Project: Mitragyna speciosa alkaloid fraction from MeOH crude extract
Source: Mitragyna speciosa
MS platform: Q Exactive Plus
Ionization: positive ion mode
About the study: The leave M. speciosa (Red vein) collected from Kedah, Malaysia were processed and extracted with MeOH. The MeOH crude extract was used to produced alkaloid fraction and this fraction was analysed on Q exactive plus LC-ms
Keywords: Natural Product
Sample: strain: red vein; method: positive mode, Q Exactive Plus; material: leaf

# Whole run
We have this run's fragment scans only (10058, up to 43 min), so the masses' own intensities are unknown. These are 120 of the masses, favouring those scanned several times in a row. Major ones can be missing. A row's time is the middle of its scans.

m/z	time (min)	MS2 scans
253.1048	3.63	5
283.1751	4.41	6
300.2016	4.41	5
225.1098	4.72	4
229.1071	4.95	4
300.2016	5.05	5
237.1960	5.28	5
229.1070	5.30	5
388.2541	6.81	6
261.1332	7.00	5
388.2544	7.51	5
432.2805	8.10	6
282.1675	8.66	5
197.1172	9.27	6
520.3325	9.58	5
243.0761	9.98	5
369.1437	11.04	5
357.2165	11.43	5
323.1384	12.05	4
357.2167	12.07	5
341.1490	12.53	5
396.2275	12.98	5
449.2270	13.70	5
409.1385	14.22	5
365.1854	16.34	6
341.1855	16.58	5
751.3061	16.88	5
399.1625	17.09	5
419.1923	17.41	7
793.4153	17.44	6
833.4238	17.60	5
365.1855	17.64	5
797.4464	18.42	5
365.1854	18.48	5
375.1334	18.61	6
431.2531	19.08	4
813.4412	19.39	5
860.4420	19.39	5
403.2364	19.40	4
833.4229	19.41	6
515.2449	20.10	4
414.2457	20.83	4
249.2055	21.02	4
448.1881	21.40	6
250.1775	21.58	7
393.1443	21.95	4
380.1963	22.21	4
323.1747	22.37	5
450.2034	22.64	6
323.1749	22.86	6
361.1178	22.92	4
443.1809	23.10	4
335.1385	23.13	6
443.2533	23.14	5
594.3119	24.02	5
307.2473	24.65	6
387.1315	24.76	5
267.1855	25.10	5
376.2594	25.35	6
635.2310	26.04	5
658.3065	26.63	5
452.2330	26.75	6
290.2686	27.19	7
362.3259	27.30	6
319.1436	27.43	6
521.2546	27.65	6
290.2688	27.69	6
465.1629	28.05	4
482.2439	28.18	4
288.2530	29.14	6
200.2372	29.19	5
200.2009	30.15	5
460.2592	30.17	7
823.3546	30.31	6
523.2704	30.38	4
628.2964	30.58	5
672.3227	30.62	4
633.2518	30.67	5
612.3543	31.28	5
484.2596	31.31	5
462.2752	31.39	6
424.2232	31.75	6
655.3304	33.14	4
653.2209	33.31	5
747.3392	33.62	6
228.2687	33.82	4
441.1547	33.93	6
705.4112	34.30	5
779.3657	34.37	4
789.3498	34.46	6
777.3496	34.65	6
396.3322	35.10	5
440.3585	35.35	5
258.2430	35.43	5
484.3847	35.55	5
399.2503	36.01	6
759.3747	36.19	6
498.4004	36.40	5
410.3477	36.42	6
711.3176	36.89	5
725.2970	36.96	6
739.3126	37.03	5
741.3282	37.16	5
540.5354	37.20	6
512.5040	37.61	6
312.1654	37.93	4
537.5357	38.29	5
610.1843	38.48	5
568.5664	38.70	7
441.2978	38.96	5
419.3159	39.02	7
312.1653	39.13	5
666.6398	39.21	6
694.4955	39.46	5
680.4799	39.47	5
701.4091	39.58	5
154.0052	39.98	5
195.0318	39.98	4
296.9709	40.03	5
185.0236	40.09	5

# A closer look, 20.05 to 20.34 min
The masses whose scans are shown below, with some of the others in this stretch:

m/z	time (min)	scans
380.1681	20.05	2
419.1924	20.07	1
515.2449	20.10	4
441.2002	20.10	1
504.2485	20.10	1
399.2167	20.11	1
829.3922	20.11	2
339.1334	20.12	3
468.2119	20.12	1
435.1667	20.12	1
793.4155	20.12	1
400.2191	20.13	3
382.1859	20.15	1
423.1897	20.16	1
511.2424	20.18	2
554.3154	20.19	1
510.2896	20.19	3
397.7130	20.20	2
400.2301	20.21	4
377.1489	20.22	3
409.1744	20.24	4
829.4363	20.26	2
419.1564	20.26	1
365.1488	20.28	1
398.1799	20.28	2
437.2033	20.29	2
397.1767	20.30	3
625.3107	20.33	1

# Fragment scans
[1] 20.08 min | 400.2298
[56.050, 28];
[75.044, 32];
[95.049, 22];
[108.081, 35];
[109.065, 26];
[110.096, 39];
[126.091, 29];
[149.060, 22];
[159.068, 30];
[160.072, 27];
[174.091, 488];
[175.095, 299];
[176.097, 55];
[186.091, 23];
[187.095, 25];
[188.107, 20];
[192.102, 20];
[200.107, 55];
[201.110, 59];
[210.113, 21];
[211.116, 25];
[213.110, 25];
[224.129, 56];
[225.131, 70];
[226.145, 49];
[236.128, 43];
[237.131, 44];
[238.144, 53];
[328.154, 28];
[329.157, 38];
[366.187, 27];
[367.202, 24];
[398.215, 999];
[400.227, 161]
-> Composition C23H31N2O4+; not identified further. What was isolated is the M+1 isotope of that ion.

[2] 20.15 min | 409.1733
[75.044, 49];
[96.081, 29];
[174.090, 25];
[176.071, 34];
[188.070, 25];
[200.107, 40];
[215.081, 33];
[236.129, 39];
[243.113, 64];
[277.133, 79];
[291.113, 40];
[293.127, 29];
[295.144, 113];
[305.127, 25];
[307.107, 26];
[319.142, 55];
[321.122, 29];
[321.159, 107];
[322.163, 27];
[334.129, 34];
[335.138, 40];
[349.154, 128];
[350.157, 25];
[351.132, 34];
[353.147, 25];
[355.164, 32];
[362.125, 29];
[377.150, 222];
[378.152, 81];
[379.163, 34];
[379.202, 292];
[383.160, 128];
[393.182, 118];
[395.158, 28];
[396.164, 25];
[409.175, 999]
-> Mass differences fit CH2O to 379.163, C5H8O4 to 277.133. Small ions: 96.081 C6H10N+, 75.044 C3H7O2+. No formula scored well. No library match.

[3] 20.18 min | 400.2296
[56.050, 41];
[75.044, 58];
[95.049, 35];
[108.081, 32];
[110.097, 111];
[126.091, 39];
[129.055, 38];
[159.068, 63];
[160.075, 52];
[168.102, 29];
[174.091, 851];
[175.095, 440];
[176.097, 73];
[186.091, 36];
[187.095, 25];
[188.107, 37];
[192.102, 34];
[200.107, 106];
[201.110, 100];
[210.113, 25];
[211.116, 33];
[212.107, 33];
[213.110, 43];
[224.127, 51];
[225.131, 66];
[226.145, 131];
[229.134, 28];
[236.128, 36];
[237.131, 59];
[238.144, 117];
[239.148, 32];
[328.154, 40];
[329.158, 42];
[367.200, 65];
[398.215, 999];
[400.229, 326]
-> Composition C23H31N2O4+; not identified further. What was isolated is the M+1 isotope of that ion.

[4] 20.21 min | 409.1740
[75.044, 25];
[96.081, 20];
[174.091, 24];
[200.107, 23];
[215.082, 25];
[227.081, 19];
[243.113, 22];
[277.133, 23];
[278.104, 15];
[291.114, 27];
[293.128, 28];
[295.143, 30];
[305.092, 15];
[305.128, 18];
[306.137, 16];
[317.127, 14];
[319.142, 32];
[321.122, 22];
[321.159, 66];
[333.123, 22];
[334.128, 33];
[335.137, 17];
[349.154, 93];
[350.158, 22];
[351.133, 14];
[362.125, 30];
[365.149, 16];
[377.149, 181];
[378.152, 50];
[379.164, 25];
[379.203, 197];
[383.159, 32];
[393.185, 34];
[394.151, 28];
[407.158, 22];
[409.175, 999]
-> Mass differences fit CH2O to 379.164, CH4O to 377.149, C2H4O2 to 349.154, C5H8O4 to 277.133. Small ions: 96.081 C6H10N+, 75.044 C3H7O2+. No formula scored well. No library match.

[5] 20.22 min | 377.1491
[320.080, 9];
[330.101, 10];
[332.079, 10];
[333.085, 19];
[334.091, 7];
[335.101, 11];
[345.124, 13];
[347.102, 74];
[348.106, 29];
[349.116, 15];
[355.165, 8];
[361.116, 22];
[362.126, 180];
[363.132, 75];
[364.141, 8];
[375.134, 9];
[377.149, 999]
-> Ranked ion formulas (unconfirmed): C13H31O8P2+, score 0.12. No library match.

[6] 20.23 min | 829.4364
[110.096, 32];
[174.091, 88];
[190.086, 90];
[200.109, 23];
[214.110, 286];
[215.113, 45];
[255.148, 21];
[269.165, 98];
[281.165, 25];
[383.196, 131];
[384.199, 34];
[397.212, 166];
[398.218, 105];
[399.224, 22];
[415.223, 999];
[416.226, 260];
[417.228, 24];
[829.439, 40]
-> [2M+H]+ of C23H30N2O5; a weak lead is 7-Hydroxymitragynine, CCC1CN2CCC3(O)C(=Nc4cccc(OC)c43)C2CC1C(=COC)C(=O)OC or something close to it. This ion alone may not settle the call. Confidence 0.59.
Fragment ions: m/z 174.091 C11H12NO+; m/z 190.086 C11H12NO2+; m/z 214.110 C13H14N2O+•; m/z 269.165 C17H21N2O+; m/z 383.196 C22H27N2O4+; m/z 397.212 C23H29N2O4+; m/z 398.218 C20H32NO7+; m/z 415.223 C23H31N2O5+; m/z 829.439 C46H61N4O10+ precursor

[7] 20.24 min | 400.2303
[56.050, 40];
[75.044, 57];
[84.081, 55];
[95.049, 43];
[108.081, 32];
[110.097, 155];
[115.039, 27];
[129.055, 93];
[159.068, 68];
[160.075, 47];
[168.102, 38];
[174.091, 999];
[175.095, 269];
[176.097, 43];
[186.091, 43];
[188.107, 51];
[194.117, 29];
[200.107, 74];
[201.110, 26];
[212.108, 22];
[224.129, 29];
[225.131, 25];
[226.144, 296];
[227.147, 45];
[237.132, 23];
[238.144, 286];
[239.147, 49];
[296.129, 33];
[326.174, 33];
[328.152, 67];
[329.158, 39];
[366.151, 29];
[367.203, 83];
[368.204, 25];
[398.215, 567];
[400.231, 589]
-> Likely Mitragynine, CCC1CN2CCc3c([nH]c4cccc(OC)c34)C2CC1C(=COC)C(=O)OC (C23H30N2O4, [M+H]+). What was isolated is the M+1 isotope of that ion. Confidence 0.82.

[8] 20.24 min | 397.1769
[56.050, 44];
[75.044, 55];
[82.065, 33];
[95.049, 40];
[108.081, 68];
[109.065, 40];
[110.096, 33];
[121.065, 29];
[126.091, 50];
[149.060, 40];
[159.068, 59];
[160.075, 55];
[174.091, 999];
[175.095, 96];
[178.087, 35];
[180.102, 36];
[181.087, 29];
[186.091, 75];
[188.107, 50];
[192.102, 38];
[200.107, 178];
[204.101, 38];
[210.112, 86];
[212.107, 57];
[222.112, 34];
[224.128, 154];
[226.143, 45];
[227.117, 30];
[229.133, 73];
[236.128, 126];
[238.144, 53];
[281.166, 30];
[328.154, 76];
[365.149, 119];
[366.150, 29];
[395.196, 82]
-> Best ion formula, uncertain: C22H25N2O5+. Confidence 0.56.
Fragment ions: m/z 56.050 C3H6N+; m/z 75.044 C3H7O2+; m/z 95.049 C6H7O+; m/z 108.081 C7H10N+; m/z 126.091 C7H12NO+; m/z 160.075 C10H10NO+; m/z 174.091 C11H12NO+; m/z 186.091 C12H12NO+; m/z 188.107 C12H14NO+; m/z 200.107 C13H14NO+ (loss of C9H11NO4); m/z 210.112 C11H16NO3+ (loss of C11H9NO2); m/z 212.107 C14H14NO+ (loss of C8H11NO4); m/z 224.128 C12H18NO3+ (loss of C10H7NO2); m/z 226.143 C12H20NO3+ (loss of C10H5NO2); m/z 229.133 C14H17N2O+ (loss of C8H8O4); m/z 236.128 C13H18NO3+ (loss of C9H7NO2); m/z 238.144 C13H20NO3+ (loss of C9H5NO2); m/z 328.154 C19H22NO4+ (loss of C3H3NO); m/z 365.149 C21H21N2O4+ (loss of CH4O)

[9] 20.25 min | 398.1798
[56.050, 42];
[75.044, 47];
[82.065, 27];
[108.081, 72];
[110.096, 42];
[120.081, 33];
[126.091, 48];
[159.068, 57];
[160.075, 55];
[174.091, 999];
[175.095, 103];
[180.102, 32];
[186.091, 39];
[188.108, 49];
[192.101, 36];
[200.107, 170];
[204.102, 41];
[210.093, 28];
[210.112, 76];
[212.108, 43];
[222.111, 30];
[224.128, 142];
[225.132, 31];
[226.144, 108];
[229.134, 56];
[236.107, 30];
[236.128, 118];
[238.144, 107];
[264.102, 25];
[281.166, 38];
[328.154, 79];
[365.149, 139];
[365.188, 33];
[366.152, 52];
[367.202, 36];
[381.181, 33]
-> Mass differences fit C6H10O5 to 236.128. Ranked ion formulas (unconfirmed): C19H28NO8+, score 0.55. The first would be C19H24O8 as [M+NH4]+. Under C19H28NO8+: peaks explained: 238.144 C13H20NO3+, 236.128 C13H18NO3+, 226.144 C12H20NO3+, 224.128 C12H18NO3+, 212.108 C14H14NO+, 210.112 C11H16NO3+, 204.102 C12H14NO2+, 200.107 C13H14NO+, 188.108 C12H14NO+, 174.091 C11H12NO+, 160.075 C10H10NO+, 75.044 C3H7O2+. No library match.

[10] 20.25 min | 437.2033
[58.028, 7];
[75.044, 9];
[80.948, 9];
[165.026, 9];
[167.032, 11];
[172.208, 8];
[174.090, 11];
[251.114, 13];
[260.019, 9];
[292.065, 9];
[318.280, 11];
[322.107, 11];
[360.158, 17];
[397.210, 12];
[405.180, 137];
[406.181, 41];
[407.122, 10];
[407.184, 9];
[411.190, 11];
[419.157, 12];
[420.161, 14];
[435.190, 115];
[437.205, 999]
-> Composition C23H30N2NaO5+; not identified further. This ion alone may not settle the call.

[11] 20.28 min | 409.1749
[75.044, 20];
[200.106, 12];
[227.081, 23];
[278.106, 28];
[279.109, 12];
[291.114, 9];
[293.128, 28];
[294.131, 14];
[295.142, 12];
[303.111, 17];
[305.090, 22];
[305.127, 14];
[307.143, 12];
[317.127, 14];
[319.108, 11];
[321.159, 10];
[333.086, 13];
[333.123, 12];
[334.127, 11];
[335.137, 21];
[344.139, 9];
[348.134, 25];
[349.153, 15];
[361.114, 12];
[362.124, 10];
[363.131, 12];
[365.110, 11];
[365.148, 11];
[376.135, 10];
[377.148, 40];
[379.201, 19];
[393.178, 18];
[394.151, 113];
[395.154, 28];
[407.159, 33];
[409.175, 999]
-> Best ion formula, uncertain: C23H25N2O5+. Confidence 0.52.
Possible structures for C23H24N2O5 [M+H]+ (probability): 0.29 Bleekerine, COC(=O)C1=COC(C)C2C[n+]3ccc4c([n-]c5cc(OC)c(OC)cc54)c3CC12; 0.71 not listed
Fragment ions: m/z 75.044 C3H7O2+; m/z 200.106 C13H14NO+; m/z 227.081 C13H11N2O2+ (loss of C10H14O3); m/z 278.106 C17H14N2O2+•; m/z 291.114 C18H15N2O2+ (loss of C5H10O3); m/z 293.128 C18H17N2O2+ (loss of C5H8O3); m/z 295.142 C15H21NO5+•; m/z 303.111 C16H17NO5+•; m/z 305.090 C18H13N2O3+ (loss of C5H12O2); m/z 305.127 C16H19NO5+•; m/z 307.143 C19H19N2O2+ (loss of C4H6O3); m/z 317.127 C20H17N2O2+ (loss of C3H8O3); m/z 319.108 C19H15N2O3+ (loss of C4H10O2); m/z 321.159 C20H21N2O2+ (loss of C3H4O3); m/z 333.123 C20H17N2O3+ (loss of C3H8O2); m/z 348.134 C22H20O4+•; m/z 365.148 C21H21N2O4+ (loss of C2H4O); m/z 377.148 C22H21N2O4+ (loss of CH4O); m/z 394.151 C22H22N2O5+•; m/z 409.175 C23H25N2O5+ precursor

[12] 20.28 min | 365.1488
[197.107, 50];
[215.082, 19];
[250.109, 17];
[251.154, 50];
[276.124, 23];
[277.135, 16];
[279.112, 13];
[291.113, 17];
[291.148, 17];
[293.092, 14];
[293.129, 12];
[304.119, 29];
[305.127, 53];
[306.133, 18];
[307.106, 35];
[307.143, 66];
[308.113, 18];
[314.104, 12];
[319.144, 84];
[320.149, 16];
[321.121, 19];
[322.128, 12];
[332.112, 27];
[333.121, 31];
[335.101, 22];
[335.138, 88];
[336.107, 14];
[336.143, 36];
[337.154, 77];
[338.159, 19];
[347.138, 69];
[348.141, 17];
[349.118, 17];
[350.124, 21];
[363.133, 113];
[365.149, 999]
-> Best ion formula, uncertain: C21H21N2O4+. Confidence 0.62.
Fragment ions: m/z 197.107 C13H13N2+ (loss of C8H8O4); m/z 215.082 C12H11N2O2+ (loss of C9H10O2); m/z 250.109 C16H14N2O+•; m/z 251.154 C17H19N2+ (loss of C4H2O4); m/z 276.124 C15H18NO4+ (loss of C6H3N); m/z 277.135 C18H17N2O+ (loss of C3H4O3); m/z 279.112 C17H15N2O2+ (loss of C4H6O2); m/z 291.113 C18H15N2O2+ (loss of C3H6O2); m/z 291.148 C19H19N2O+ (loss of C2H2O3); m/z 293.092 C17H13N2O3+ (loss of C4H8O); m/z 293.129 C18H17N2O2+ (loss of C3H4O2); m/z 304.119 C19H16N2O2+•; m/z 305.127 C19H17N2O2+ (loss of C2H4O2); m/z 307.143 C19H19N2O2+ (loss of C2H2O2); m/z 314.104 C20H14N2O2+•; m/z 319.144 C20H19N2O2+ (loss of CH2O2); m/z 335.101 C19H15N2O4+ (loss of C2H6); m/z 335.138 C20H19N2O3+ (loss of CH2O); m/z 337.154 C20H21N2O3+ (loss of CO); m/z 347.138 C21H19N2O3+ (loss of H2O); m/z 349.118 C20H17N2O4+ (loss of CH4); m/z 350.124 C20H18N2O4+•; m/z 365.149 C21H21N2O4+ precursor

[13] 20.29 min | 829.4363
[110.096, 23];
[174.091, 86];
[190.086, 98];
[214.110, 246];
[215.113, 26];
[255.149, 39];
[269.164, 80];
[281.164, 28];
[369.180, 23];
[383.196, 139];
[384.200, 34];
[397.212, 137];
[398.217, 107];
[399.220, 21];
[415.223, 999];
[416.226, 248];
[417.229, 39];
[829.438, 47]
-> [2M+H]+ of C23H30N2O5; a weak lead is 7-Hydroxymitragynine, CCC1CN2CCC3(O)C(=Nc4cccc(OC)c43)C2CC1C(=COC)C(=O)OC or something close to it. This ion alone may not settle the call. Confidence 0.58.
Fragment ions: m/z 174.091 C11H12NO+; m/z 190.086 C11H12NO2+; m/z 214.110 C13H14N2O+•; m/z 269.164 C17H21N2O+; m/z 383.196 C22H27N2O4+; m/z 397.212 C23H29N2O4+; m/z 398.217 C20H32NO7+; m/z 415.223 C23H31N2O5+; m/z 829.438 C46H61N4O10+ precursor

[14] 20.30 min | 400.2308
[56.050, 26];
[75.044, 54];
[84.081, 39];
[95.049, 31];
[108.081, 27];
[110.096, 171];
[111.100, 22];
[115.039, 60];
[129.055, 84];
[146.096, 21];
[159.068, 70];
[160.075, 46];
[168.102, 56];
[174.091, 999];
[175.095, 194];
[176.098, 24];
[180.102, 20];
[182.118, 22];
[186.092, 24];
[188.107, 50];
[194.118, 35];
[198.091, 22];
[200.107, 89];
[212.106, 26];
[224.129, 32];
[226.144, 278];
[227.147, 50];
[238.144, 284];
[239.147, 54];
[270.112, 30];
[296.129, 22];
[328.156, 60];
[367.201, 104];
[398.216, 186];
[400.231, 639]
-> Likely Mitragynine, CCC1CN2CCc3c([nH]c4cccc(OC)c34)C2CC1C(=COC)C(=O)OC (C23H30N2O4, [M+H]+). What was isolated is the M+1 isotope of that ion. Confidence 0.82.

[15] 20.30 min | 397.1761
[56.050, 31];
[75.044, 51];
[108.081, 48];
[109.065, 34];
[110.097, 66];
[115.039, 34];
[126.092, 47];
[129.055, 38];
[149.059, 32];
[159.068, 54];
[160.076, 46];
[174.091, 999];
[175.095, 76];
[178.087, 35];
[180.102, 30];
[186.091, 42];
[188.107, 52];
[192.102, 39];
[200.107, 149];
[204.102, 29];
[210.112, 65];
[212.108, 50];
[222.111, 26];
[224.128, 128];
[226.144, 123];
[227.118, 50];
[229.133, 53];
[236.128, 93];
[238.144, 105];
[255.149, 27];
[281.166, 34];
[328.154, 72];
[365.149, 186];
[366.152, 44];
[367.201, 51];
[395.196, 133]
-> Best ion formula, uncertain: C22H25N2O5+. Confidence 0.56.
Fragment ions: m/z 75.044 C3H7O2+; m/z 108.081 C7H10N+; m/z 110.097 C7H12N+; m/z 126.092 C7H12NO+; m/z 160.076 C10H10NO+; m/z 174.091 C11H12NO+; m/z 186.091 C12H12NO+; m/z 188.107 C12H14NO+; m/z 200.107 C13H14NO+ (loss of C9H11NO4); m/z 210.112 C11H16NO3+ (loss of C11H9NO2); m/z 212.108 C14H14NO+ (loss of C8H11NO4); m/z 224.128 C12H18NO3+ (loss of C10H7NO2); m/z 226.144 C12H20NO3+ (loss of C10H5NO2); m/z 227.118 C14H15N2O+ (loss of C8H10O4); m/z 229.133 C14H17N2O+ (loss of C8H8O4); m/z 236.128 C13H18NO3+ (loss of C9H7NO2); m/z 238.144 C13H20NO3+ (loss of C9H5NO2); m/z 328.154 C19H22NO4+ (loss of C3H3NO); m/z 365.149 C21H21N2O4+ (loss of CH4O)

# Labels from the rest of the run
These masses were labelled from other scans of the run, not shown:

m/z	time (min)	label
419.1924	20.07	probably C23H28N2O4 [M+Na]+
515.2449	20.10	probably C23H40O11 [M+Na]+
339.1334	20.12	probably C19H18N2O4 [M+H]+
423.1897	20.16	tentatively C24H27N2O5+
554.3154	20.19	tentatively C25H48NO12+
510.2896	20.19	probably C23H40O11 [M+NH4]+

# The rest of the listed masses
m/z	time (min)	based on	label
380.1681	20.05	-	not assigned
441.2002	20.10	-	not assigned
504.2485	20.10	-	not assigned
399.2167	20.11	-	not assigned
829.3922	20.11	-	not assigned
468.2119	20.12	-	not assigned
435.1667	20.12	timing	probably [M+K]+ of the molecule that gives 419.1924 (C23H28N2O4)
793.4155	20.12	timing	probably [2M+H]+ of the molecule that gives 419.1924 (C23H28N2O4)
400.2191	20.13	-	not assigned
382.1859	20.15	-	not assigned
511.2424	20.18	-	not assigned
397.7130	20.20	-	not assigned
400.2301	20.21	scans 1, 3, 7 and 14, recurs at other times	perhaps an isotope peak of C23H31N2O4+ (perhaps background, or a peak's tail)
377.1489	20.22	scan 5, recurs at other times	not assigned (perhaps background, or a peak's tail)
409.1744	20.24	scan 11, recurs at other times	tentatively C23H25N2O5+ (perhaps background, or a peak's tail)
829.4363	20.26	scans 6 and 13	tentatively 7-Hydroxymitragynine or an isomer, C23H30N2O5 [2M+H]+
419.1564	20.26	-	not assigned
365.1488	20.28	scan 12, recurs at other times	tentatively C21H21N2O4+ (perhaps background, or a peak's tail)
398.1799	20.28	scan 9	not assigned
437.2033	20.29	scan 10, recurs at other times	probably C23H30N2NaO5+ (perhaps background, or a peak's tail)
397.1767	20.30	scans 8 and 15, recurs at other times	tentatively C22H25N2O5+ (perhaps background, or a peak's tail)
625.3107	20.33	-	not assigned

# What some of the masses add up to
- At 20.07 min, 3 masses probably come from one molecule, C23H28N2O4: 419.1924 [M+Na]+, 435.1667 [M+K]+ and 793.4155 [2M+H]+.